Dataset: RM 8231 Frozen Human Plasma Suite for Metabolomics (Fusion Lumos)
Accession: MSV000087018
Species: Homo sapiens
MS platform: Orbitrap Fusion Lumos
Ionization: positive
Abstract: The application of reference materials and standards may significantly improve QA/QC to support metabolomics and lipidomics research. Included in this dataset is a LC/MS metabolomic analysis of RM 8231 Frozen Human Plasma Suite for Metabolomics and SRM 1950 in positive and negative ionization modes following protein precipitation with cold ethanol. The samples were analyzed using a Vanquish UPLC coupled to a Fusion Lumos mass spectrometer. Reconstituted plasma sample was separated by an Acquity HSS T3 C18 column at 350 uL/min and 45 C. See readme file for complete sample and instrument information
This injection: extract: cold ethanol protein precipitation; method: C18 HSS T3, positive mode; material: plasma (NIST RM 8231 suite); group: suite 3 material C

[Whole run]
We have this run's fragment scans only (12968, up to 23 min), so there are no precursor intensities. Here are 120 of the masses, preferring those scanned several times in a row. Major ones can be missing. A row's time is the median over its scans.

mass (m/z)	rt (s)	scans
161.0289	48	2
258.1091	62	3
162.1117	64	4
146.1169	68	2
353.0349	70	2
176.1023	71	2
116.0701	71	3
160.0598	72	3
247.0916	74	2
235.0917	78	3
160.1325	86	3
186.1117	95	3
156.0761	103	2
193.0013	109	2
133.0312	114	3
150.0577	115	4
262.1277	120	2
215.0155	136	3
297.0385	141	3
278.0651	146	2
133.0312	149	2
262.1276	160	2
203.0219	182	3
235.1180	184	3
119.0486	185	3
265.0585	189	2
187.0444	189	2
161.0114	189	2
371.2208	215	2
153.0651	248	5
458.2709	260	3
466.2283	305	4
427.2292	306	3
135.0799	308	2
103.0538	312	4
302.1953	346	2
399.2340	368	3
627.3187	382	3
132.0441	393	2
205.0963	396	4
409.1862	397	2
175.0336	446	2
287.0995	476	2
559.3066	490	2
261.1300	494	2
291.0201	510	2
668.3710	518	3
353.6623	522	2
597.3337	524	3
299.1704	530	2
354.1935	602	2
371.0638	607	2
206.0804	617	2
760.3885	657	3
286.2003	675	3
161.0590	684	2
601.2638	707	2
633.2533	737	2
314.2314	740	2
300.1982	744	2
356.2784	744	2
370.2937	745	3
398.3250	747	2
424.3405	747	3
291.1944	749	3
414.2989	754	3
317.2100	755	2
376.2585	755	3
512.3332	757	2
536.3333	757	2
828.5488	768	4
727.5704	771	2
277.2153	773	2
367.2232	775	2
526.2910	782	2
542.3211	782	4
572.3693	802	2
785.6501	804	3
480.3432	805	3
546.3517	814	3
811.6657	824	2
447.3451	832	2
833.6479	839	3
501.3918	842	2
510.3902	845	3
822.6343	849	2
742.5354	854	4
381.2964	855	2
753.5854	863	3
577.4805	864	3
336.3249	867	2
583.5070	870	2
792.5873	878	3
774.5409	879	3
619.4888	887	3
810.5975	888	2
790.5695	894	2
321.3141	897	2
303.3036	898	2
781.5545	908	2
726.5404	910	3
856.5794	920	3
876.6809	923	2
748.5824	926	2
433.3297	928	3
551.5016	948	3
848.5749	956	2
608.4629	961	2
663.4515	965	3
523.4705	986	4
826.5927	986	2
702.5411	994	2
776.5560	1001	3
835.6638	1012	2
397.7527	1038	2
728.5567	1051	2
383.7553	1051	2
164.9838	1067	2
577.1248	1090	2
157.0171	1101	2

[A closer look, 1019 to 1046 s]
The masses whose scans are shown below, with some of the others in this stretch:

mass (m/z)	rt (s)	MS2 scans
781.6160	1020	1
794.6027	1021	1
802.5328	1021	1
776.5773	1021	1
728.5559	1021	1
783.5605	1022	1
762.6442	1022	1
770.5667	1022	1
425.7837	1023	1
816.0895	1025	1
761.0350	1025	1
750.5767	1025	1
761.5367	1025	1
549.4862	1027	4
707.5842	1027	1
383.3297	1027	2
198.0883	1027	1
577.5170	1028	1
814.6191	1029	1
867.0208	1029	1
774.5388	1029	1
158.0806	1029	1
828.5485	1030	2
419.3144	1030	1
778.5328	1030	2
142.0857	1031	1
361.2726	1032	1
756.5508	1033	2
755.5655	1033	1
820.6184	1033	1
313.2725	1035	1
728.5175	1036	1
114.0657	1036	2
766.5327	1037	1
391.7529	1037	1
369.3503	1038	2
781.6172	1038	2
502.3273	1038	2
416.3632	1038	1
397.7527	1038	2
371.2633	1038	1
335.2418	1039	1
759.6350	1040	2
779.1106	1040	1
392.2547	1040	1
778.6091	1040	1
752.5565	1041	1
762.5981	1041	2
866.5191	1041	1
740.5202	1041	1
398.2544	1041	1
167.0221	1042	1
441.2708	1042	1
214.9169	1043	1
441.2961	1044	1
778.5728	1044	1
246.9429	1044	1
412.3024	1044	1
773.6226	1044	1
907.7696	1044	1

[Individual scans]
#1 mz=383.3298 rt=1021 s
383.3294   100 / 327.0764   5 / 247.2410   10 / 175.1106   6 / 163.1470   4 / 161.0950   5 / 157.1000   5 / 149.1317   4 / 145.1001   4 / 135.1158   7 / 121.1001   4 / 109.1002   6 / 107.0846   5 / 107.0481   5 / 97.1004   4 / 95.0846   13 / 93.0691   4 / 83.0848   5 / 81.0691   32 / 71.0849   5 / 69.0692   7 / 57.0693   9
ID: Tentatively 3,5-cholestadien-7-one, CC(C)CCCC(C)C1CCC2C3C(=O)C=C4C=CCCC4(C)C3CCC12C or a related isomer (C27H42O, [M+H]+). Likely class: Steroids and steroid derivatives.
Candidates for C27H42O [M+H]+, with the chance of each: 3,5-cholestadien-7-one, CC(C)CCCC(C)C1CCC2C3C(=O)C=C4C=CCCC4(C)C3CCC12C (0.41); CC(C)CCCC(C)C1CCC2C3=CC=C4CC(=O)CCC4(C)C3CCC21C (0.20); CC(C)CCCC(C)C1CCC2C3=CC(=O)C4CC=CCC4(C)C3CCC21C (0.06); other (0.33)
Assigned peaks: 57.0693 = C4H9+; 69.0692 = C5H9+; 71.0849 = C5H11+; 81.0691 = C6H9+; 83.0848 = C6H11+; 93.0691 = C7H9+; 95.0846 = C7H11+; 97.1004 = C7H13+; 107.0481 = C7H7O+; 107.0846 = C8H11+; 109.1002 = C8H13+; 121.1001 = C9H13+; 135.1158 = C10H15+; 145.1001 = C11H13+; 149.1317 = C11H17+; 157.1000 = C12H13+; 161.0950 = C11H13O+; 163.1470 = C12H19+; 175.1106 = C12H15O+; 247.2410 = C18H31+; 383.3294 = precursor

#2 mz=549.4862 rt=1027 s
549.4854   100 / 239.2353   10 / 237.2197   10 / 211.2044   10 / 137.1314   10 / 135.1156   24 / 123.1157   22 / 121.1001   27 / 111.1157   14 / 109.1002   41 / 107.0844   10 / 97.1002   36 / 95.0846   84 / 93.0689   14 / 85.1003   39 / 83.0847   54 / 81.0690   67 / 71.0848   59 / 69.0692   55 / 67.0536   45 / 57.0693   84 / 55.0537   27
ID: Ion C35H65O4+, likely [M+H-H2O]+ of C35H66O5; structure open.
Assigned peaks: 55.0537 = C4H7+; 57.0693 = C4H9+; 67.0536 = C5H7+; 69.0692 = C5H9+; 71.0848 = C5H11+; 81.0690 = C6H9+; 83.0847 = C6H11+; 85.1003 = C6H13+; 93.0689 = C7H9+; 95.0846 = C7H11+; 97.1002 = C7H13+; 107.0844 = C8H11+; 109.1002 = C8H13+; 111.1157 = C8H15+; 121.1001 = C9H13+; 123.1157 = C9H15+; 135.1156 = C10H15+; 137.1314 = C10H17+; 211.2044 = C14H27O+; 237.2197 = C16H29O+; 239.2353 = C16H31O+; 549.4854 = precursor

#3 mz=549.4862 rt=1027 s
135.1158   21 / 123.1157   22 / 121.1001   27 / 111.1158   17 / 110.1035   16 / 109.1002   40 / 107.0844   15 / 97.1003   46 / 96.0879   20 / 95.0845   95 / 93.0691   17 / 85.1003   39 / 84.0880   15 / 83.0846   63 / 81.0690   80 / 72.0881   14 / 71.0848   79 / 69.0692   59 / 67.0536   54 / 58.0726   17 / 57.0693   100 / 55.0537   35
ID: Ion C35H65O4+, likely [M+H-H2O]+ of C35H66O5; structure open.
Assigned peaks: 55.0537 = C4H7+; 57.0693 = C4H9+; 67.0536 = C5H7+; 69.0692 = C5H9+; 71.0848 = C5H11+; 81.0690 = C6H9+; 83.0846 = C6H11+; 85.1003 = C6H13+; 93.0691 = C7H9+; 95.0845 = C7H11+; 97.1003 = C7H13+; 107.0844 = C8H11+; 109.1002 = C8H13+; 111.1158 = C8H15+; 121.1001 = C9H13+; 123.1157 = C9H15+; 135.1158 = C10H15+

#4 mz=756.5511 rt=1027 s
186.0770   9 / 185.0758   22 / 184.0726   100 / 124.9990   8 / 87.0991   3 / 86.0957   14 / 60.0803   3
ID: phosphatidylcholine; PC 34:3; C42H78NO8P; [M+H]+. Sum composition; the individual chains are not resolved.
Assigned peaks: 86.0957 = C5H12N+; 124.9990 = C2H6O4P+; 184.0726 = C5H15NO4P+

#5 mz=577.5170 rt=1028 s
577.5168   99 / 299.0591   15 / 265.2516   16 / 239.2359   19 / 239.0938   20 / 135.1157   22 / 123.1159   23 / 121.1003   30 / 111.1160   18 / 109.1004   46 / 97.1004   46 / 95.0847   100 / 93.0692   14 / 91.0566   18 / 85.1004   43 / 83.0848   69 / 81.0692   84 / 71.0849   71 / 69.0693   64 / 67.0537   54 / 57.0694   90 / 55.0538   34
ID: Ion formula probably C37H69O4+.
Assigned peaks: 55.0538 = C4H7+; 57.0694 = C4H9+; 67.0537 = C5H7+; 69.0693 = C5H9+; 71.0849 = C5H11+; 81.0692 = C6H9+; 83.0848 = C6H11+; 85.1004 = C6H13+; 93.0692 = C7H9+; 95.0847 = C7H11+; 97.1004 = C7H13+; 109.1004 = C8H13+; 111.1160 = C8H15+; 121.1003 = C9H13+; 123.1159 = C9H15+; 135.1157 = C10H15+; 239.2359 = C16H31O+; 265.2516 = C18H33O+; 577.5168 = precursor

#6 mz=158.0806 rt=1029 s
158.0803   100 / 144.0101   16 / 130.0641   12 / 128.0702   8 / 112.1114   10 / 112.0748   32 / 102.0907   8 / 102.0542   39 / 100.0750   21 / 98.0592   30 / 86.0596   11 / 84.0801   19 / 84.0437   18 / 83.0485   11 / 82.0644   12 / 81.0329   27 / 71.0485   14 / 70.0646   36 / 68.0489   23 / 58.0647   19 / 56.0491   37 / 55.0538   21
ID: Ion formula C7H12NO3+; adduct and structure open.
Assigned peaks: 55.0538 = C4H7+; 56.0491 = C3H6N+; 58.0647 = C3H8N+; 68.0489 = C4H6N+ (C3H6O3 lost); 70.0646 = C4H8N+ (C3H4O3 lost); 71.0485 = C4H7O+ (C3H5NO2 lost); 81.0329 = C5H5O+ (C2H7NO2 lost); 82.0644 = C5H8N+ (C2H4O3 lost); 83.0485 = C5H7O+ (C2H5NO2 lost); 84.0437 = C4H6NO+ (C3H6O2 lost); 84.0801 = C5H10N+ (C2H2O3 lost); 86.0596 = C4H8NO+ (C3H4O2 lost); 98.0592 = C5H8NO+ (C2H4O2 lost); 100.0750 = C5H10NO+ (C2H2O2 lost); 102.0542 = C4H8NO2+ (C3H4O lost); 102.0907 = C5H12NO+ (C2O2 lost); 112.0748 = C6H10NO+ (CH2O2 lost); 128.0702 = C6H10NO2+ (CH2O lost); 158.0803 = precursor

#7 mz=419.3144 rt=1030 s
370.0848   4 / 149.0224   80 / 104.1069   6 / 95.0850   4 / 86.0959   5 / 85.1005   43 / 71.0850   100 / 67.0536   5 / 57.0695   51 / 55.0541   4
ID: Level 4: C26H42O4 | [M+H]+.
Assigned peaks: 57.0695 = C4H9+; 67.0536 = C5H7+; 71.0850 = C5H11+; 85.1005 = C6H13+; 95.0850 = C7H11+; 149.0224 = C8H5O3+

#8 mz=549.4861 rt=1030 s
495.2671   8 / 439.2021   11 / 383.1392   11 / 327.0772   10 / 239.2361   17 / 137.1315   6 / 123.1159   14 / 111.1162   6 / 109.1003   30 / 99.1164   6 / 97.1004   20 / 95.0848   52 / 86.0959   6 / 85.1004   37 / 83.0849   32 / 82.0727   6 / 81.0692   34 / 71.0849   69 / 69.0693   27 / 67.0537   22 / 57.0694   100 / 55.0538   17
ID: Ion formula C35H65O4+; adduct and structure open.
Assigned peaks: 55.0538 = C4H7+; 57.0694 = C4H9+; 67.0537 = C5H7+; 69.0693 = C5H9+; 71.0849 = C5H11+; 81.0692 = C6H9+; 83.0849 = C6H11+; 85.1004 = C6H13+; 95.0848 = C7H11+; 97.1004 = C7H13+; 99.1164 = C7H15+; 109.1003 = C8H13+; 111.1162 = C8H15+; 123.1159 = C9H15+; 137.1315 = C10H17+; 239.2361 = C16H31O+

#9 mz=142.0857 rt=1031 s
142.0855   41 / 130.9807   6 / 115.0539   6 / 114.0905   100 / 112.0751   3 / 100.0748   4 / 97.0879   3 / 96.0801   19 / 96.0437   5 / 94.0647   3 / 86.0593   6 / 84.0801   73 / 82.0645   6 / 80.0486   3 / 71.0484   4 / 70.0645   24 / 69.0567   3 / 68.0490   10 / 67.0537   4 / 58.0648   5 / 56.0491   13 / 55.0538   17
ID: Ion formula C7H12NO2+; adduct and structure open.
Assigned peaks: 55.0538 = C4H7+ (C3H5NO2 lost); 56.0491 = C3H6N+ (C4H6O2 lost); 58.0648 = C3H8N+ (C4H4O2 lost); 67.0537 = C5H7+ (C2H5NO2 lost); 68.0490 = C4H6N+ (C3H6O2 lost); 70.0645 = C4H8N+ (C3H4O2 lost); 71.0484 = C4H7O+ (C3H5NO lost); 82.0645 = C5H8N+ (C2H4O2 lost); 84.0801 = C5H10N+ (C2H2O2 lost); 86.0593 = C4H8NO+ (C3H4O lost); 96.0437 = C5H6NO+ (C2H6O lost); 96.0801 = C6H10N+ (CH2O2 lost); 100.0748 = C5H10NO+ (C2H2O lost); 114.0905 = C6H12NO+ (CO lost); 142.0855 = precursor

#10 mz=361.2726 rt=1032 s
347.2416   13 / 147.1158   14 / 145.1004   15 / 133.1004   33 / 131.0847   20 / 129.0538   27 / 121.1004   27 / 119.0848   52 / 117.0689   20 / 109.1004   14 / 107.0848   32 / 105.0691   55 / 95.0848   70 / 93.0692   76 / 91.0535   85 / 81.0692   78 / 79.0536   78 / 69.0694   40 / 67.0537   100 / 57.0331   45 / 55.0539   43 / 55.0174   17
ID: Ion formula C23H37O3+; adduct and structure open.
Assigned peaks: 55.0174 = C3H3O+; 55.0539 = C4H7+; 57.0331 = C3H5O+; 67.0537 = C5H7+; 69.0694 = C5H9+; 79.0536 = C6H7+; 81.0692 = C6H9+; 91.0535 = C7H7+; 93.0692 = C7H9+; 95.0848 = C7H11+; 105.0691 = C8H9+; 107.0848 = C8H11+; 109.1004 = C8H13+; 117.0689 = C9H9+; 119.0848 = C9H11+; 121.1004 = C9H13+; 129.0538 = C6H9O3+; 131.0847 = C10H11+; 133.1004 = C10H13+; 145.1004 = C11H13+; 147.1158 = C11H15+

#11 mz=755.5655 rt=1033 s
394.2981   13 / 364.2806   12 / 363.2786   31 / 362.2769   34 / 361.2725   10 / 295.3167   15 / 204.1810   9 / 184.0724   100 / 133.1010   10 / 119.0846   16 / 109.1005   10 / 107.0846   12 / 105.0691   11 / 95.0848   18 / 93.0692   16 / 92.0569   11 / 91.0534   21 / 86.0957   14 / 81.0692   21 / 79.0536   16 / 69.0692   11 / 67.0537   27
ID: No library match. No confident formula. Fragments with one fitting formula: 119.0846 C9H11+, 109.1005 C8H13+, 107.0846 C8H11+, 105.0691 C8H9+, 95.0848 C7H11+, 93.0692 C7H9+, 91.0534 C7H7+, 86.0957 C5H12N+, 81.0692 C6H9+, 79.0536 C6H7+, 69.0692 C5H9+, 67.0537 C5H7+.

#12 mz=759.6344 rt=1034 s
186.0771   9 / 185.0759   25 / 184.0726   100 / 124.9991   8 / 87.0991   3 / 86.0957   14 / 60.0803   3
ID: [M+H]+ of SM 38:1;O2, C43H87N2O6P (rule-based lipid annotation).
Assigned peaks: 86.0957 = C5H12N+; 124.9991 = C2H6O4P+; 184.0726 = C5H15NO4P+

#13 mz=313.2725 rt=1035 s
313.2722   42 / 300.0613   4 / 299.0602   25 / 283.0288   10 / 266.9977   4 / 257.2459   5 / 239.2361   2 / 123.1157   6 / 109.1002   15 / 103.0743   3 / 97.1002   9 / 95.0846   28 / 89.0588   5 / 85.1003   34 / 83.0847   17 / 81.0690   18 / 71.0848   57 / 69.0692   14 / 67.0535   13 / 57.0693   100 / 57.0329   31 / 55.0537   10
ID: [M+H-H2O]+ of MG 16:0, C19H38O4.
Assigned peaks: 55.0537 = C4H7+; 57.0329 = C3H5O+; 57.0693 = C4H9+; 67.0535 = C5H7+; 69.0692 = C5H9+; 71.0848 = C5H11+; 81.0690 = C6H9+; 83.0847 = C6H11+; 85.1003 = C6H13+; 95.0846 = C7H11+; 97.1002 = C7H13+; 109.1002 = C8H13+; 123.1157 = C9H15+; 257.2459 = C16H33O2+ (C3H4O lost); 313.2722 = precursor

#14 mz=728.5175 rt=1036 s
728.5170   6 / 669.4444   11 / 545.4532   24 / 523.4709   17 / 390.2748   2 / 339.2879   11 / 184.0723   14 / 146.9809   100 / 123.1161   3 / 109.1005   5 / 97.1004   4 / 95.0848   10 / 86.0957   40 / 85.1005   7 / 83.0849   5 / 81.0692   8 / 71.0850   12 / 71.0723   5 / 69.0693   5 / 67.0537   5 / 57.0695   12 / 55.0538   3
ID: Ion C38H76NNaO8P+, likely [M+Na]+ of C38H76NO8P; structure open. Likely class: Glycerophospholipids.
Assigned peaks: 57.0695 = C4H9+; 67.0537 = C5H7+; 69.0693 = C5H9+; 71.0850 = C5H11+; 81.0692 = C6H9+; 83.0849 = C6H11+; 85.1005 = C6H13+; 86.0957 = C5H12N+; 95.0848 = C7H11+; 109.1005 = C8H13+; 146.9809 = C2H5NaO4P+; 339.2879 = C21H39O3+; 523.4709 = C36H61NO+•; 545.4532 = C35H61O4+; 728.5170 = precursor

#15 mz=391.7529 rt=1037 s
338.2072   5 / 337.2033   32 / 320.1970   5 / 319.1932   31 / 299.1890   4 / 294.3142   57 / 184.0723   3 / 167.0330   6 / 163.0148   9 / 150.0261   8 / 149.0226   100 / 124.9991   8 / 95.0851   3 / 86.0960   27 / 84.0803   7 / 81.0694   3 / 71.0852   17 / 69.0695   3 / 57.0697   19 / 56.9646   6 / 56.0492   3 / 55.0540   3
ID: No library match. No confident formula. Fragments with one fitting formula: 86.0960 C5H12N+, 84.0803 C5H10N+, 71.0852 C5H11+, 57.0697 C4H9+.

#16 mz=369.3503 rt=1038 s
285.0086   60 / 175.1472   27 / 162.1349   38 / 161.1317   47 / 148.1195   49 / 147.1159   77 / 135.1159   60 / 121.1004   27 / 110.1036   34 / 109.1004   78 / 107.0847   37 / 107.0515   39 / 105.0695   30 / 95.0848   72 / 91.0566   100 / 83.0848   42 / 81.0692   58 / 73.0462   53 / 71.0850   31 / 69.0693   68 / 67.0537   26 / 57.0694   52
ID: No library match. No confident formula. Fragments with one fitting formula: 161.1317 C12H17+, 147.1159 C11H15+, 135.1159 C10H15+, 121.1004 C9H13+, 109.1004 C8H13+, 107.0847 C8H11+, 105.0695 C8H9+, 95.0848 C7H11+, 83.0848 C6H11+, 81.0692 C6H9+, 71.0850 C5H11+, 69.0693 C5H9+, 67.0537 C5H7+, 57.0694 C4H9+.

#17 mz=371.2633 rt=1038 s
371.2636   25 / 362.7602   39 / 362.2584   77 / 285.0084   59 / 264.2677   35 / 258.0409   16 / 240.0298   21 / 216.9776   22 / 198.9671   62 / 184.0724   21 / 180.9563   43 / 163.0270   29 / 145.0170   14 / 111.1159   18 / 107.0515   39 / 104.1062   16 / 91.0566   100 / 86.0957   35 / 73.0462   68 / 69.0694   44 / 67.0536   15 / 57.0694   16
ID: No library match. No confident formula. Fragments with one fitting formula: 111.1159 C8H15+, 104.1062 C5H14NO+, 86.0957 C5H12N+, 69.0694 C5H9+, 67.0536 C5H7+, 57.0694 C4H9+.

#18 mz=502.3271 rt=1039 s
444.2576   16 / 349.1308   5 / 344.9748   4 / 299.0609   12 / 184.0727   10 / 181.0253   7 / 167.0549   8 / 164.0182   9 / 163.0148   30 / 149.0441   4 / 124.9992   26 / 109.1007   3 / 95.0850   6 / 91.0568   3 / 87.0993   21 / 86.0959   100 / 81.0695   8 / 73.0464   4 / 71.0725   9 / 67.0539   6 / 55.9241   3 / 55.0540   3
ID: Ion formula probably C26H49NO6P+.
Assigned peaks: 67.0539 = C5H7+; 81.0695 = C6H9+; 86.0959 = C5H12N+; 95.0850 = C7H11+; 124.9992 = C2H6O4P+; 163.0148 = C5H8O4P+; 181.0253 = C5H10O5P+; 184.0727 = C5H15NO4P+

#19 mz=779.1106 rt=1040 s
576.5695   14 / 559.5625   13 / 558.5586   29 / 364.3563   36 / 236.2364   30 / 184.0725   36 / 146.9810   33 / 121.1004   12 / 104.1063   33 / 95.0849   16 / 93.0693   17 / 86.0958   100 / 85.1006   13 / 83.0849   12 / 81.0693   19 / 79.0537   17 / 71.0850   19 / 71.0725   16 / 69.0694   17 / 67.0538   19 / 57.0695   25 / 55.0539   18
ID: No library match. No confident formula. Fragments with one fitting formula: 121.1004 C9H13+, 104.1063 C5H14NO+, 95.0849 C7H11+, 93.0693 C7H9+, 86.0958 C5H12N+, 85.1006 C6H13+, 83.0849 C6H11+, 81.0693 C6H9+, 79.0537 C6H7+, 71.0850 C5H11+, 69.0694 C5H9+, 67.0538 C5H7+, 57.0695 C4H9+, 55.0539 C4H7+.

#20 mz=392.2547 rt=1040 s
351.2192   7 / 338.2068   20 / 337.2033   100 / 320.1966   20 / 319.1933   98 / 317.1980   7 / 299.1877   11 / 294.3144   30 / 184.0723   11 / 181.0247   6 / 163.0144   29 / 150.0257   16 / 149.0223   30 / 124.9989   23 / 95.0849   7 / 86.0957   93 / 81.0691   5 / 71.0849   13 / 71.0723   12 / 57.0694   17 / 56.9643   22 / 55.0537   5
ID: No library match. No confident formula. Fragments with one fitting formula: 95.0849 C7H11+, 86.0957 C5H12N+, 81.0691 C6H9+, 71.0849 C5H11+, 57.0694 C4H9+, 55.0537 C4H7+.

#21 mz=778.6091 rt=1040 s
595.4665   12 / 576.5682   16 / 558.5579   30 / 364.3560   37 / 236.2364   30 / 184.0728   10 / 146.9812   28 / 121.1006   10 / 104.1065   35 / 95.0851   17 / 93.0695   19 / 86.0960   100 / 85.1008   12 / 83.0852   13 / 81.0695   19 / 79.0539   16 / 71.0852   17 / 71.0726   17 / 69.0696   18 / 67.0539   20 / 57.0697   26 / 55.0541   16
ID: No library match. No confident formula. Fragments with one fitting formula: 121.1006 C9H13+, 104.1065 C5H14NO+, 95.0851 C7H11+, 93.0695 C7H9+, 86.0960 C5H12N+, 85.1008 C6H13+, 83.0852 C6H11+, 81.0695 C6H9+, 79.0539 C6H7+, 71.0852 C5H11+, 69.0696 C5H9+, 67.0539 C5H7+, 57.0697 C4H9+, 55.0541 C4H7+.

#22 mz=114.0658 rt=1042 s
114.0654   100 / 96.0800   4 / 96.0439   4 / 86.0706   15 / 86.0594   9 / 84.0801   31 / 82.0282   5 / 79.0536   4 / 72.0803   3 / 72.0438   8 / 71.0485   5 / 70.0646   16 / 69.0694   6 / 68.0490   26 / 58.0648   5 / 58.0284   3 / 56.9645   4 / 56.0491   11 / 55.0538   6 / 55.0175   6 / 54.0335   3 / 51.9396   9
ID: Ion C4H8N3O+, likely [M+H]+ of C4H7N3O; structure open.

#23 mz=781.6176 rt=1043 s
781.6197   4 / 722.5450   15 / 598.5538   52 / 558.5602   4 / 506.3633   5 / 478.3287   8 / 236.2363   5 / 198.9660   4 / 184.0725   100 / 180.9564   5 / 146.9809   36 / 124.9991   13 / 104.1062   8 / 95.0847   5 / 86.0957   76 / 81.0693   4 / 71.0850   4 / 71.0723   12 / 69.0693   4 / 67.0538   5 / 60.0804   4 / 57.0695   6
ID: Elutes with scan 12, and the two masses fit one molecule, C43H87N2O6P, as [M+H]+ there and [M+Na]+ here. The ion is then C43H87N2NaO6P+.
Assigned peaks: 57.0695 = C4H9+; 67.0538 = C5H7+; 71.0850 = C5H11+; 86.0957 = C5H12N+; 95.0847 = C7H11+; 104.1062 = C5H14NO+; 146.9809 = C2H5NaO4P+; 236.2363 = C16H30N+; 781.6197 = precursor

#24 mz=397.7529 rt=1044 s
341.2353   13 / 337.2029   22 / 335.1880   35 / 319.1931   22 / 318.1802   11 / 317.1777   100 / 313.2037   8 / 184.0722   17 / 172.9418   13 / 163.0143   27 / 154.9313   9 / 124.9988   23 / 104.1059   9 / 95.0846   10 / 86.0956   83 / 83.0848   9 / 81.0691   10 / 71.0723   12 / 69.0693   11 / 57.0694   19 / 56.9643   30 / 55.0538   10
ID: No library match. No confident formula. Fragments with one fitting formula: 104.1059 C5H14NO+, 95.0846 C7H11+, 86.0956 C5H12N+, 83.0848 C6H11+, 81.0691 C6H9+, 69.0693 C5H9+, 57.0694 C4H9+, 55.0538 C4H7+.

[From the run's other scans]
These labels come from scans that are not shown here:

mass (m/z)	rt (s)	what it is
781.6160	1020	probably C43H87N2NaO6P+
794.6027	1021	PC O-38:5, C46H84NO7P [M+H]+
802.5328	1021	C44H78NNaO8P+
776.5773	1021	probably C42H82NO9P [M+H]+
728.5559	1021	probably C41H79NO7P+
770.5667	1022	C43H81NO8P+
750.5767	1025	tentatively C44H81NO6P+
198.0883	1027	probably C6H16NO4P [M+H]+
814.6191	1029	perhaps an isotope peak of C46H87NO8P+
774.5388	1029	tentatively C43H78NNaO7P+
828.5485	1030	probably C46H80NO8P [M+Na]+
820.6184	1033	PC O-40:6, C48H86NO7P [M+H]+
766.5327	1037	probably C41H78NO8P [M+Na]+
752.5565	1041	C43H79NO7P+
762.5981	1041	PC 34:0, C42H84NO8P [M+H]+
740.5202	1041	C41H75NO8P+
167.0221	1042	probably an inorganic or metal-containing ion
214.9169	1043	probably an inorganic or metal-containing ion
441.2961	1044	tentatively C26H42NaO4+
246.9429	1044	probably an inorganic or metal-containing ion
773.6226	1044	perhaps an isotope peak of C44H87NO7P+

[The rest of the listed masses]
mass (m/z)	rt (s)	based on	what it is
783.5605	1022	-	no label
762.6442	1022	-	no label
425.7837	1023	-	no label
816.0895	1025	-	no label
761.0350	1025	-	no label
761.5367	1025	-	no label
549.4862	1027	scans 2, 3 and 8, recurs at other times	probably C35H66O5 [M+H-H2O]+ (perhaps background, or a peak's tail)
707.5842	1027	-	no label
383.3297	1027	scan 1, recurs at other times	tentatively 3,5-cholestadien-7-one or an isomer, C27H42O [M+H]+ (perhaps background, or a peak's tail)
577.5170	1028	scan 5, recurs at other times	tentatively C37H69O4+ (perhaps background, or a peak's tail)
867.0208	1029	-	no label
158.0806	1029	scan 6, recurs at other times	C7H12NO3+ (perhaps background, or a peak's tail)
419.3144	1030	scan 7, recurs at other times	probably C26H42O4 [M+H]+ (perhaps background, or a peak's tail)
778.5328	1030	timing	probably [M+Na]+ of the molecule that gives 756.5508 (PC 34:3)
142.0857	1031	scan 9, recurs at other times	C7H12NO2+ (perhaps background, or a peak's tail)
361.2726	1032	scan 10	C23H37O3+
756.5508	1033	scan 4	PC 34:3, C42H78NO8P [M+H]+
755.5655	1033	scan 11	no label
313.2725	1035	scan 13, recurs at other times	MG 16:0, C19H38O4 [M+H-H2O]+ (perhaps background, or a peak's tail)
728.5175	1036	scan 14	probably C38H76NO8P [M+Na]+
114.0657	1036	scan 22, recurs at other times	probably C4H7N3O [M+H]+ (perhaps background, or a peak's tail)
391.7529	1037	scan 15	no label
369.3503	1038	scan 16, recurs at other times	no label (perhaps background, or a peak's tail)
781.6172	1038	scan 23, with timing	probably [M+Na]+ of the molecule that gives 759.6350 (SM 38:1;O2)
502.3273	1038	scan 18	tentatively C26H49NO6P+
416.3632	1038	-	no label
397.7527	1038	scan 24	no label
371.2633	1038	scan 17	no label
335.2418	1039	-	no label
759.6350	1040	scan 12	SM 38:1;O2, C43H87N2O6P [M+H]+
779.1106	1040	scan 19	no label
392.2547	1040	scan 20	no label
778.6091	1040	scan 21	no label
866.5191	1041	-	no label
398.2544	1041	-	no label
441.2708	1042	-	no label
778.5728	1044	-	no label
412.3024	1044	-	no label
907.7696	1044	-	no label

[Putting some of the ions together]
- At 1033 s, 2 masses probably come from one molecule, PC 34:3 (C42H78NO8P): 756.5508 [M+H]+ and 778.5328 [M+Na]+.
- At 1040 s, 2 masses probably come from one molecule, SM 38:1;O2 (C43H87N2O6P): 759.6350 [M+H]+ and 781.6172 [M+Na]+.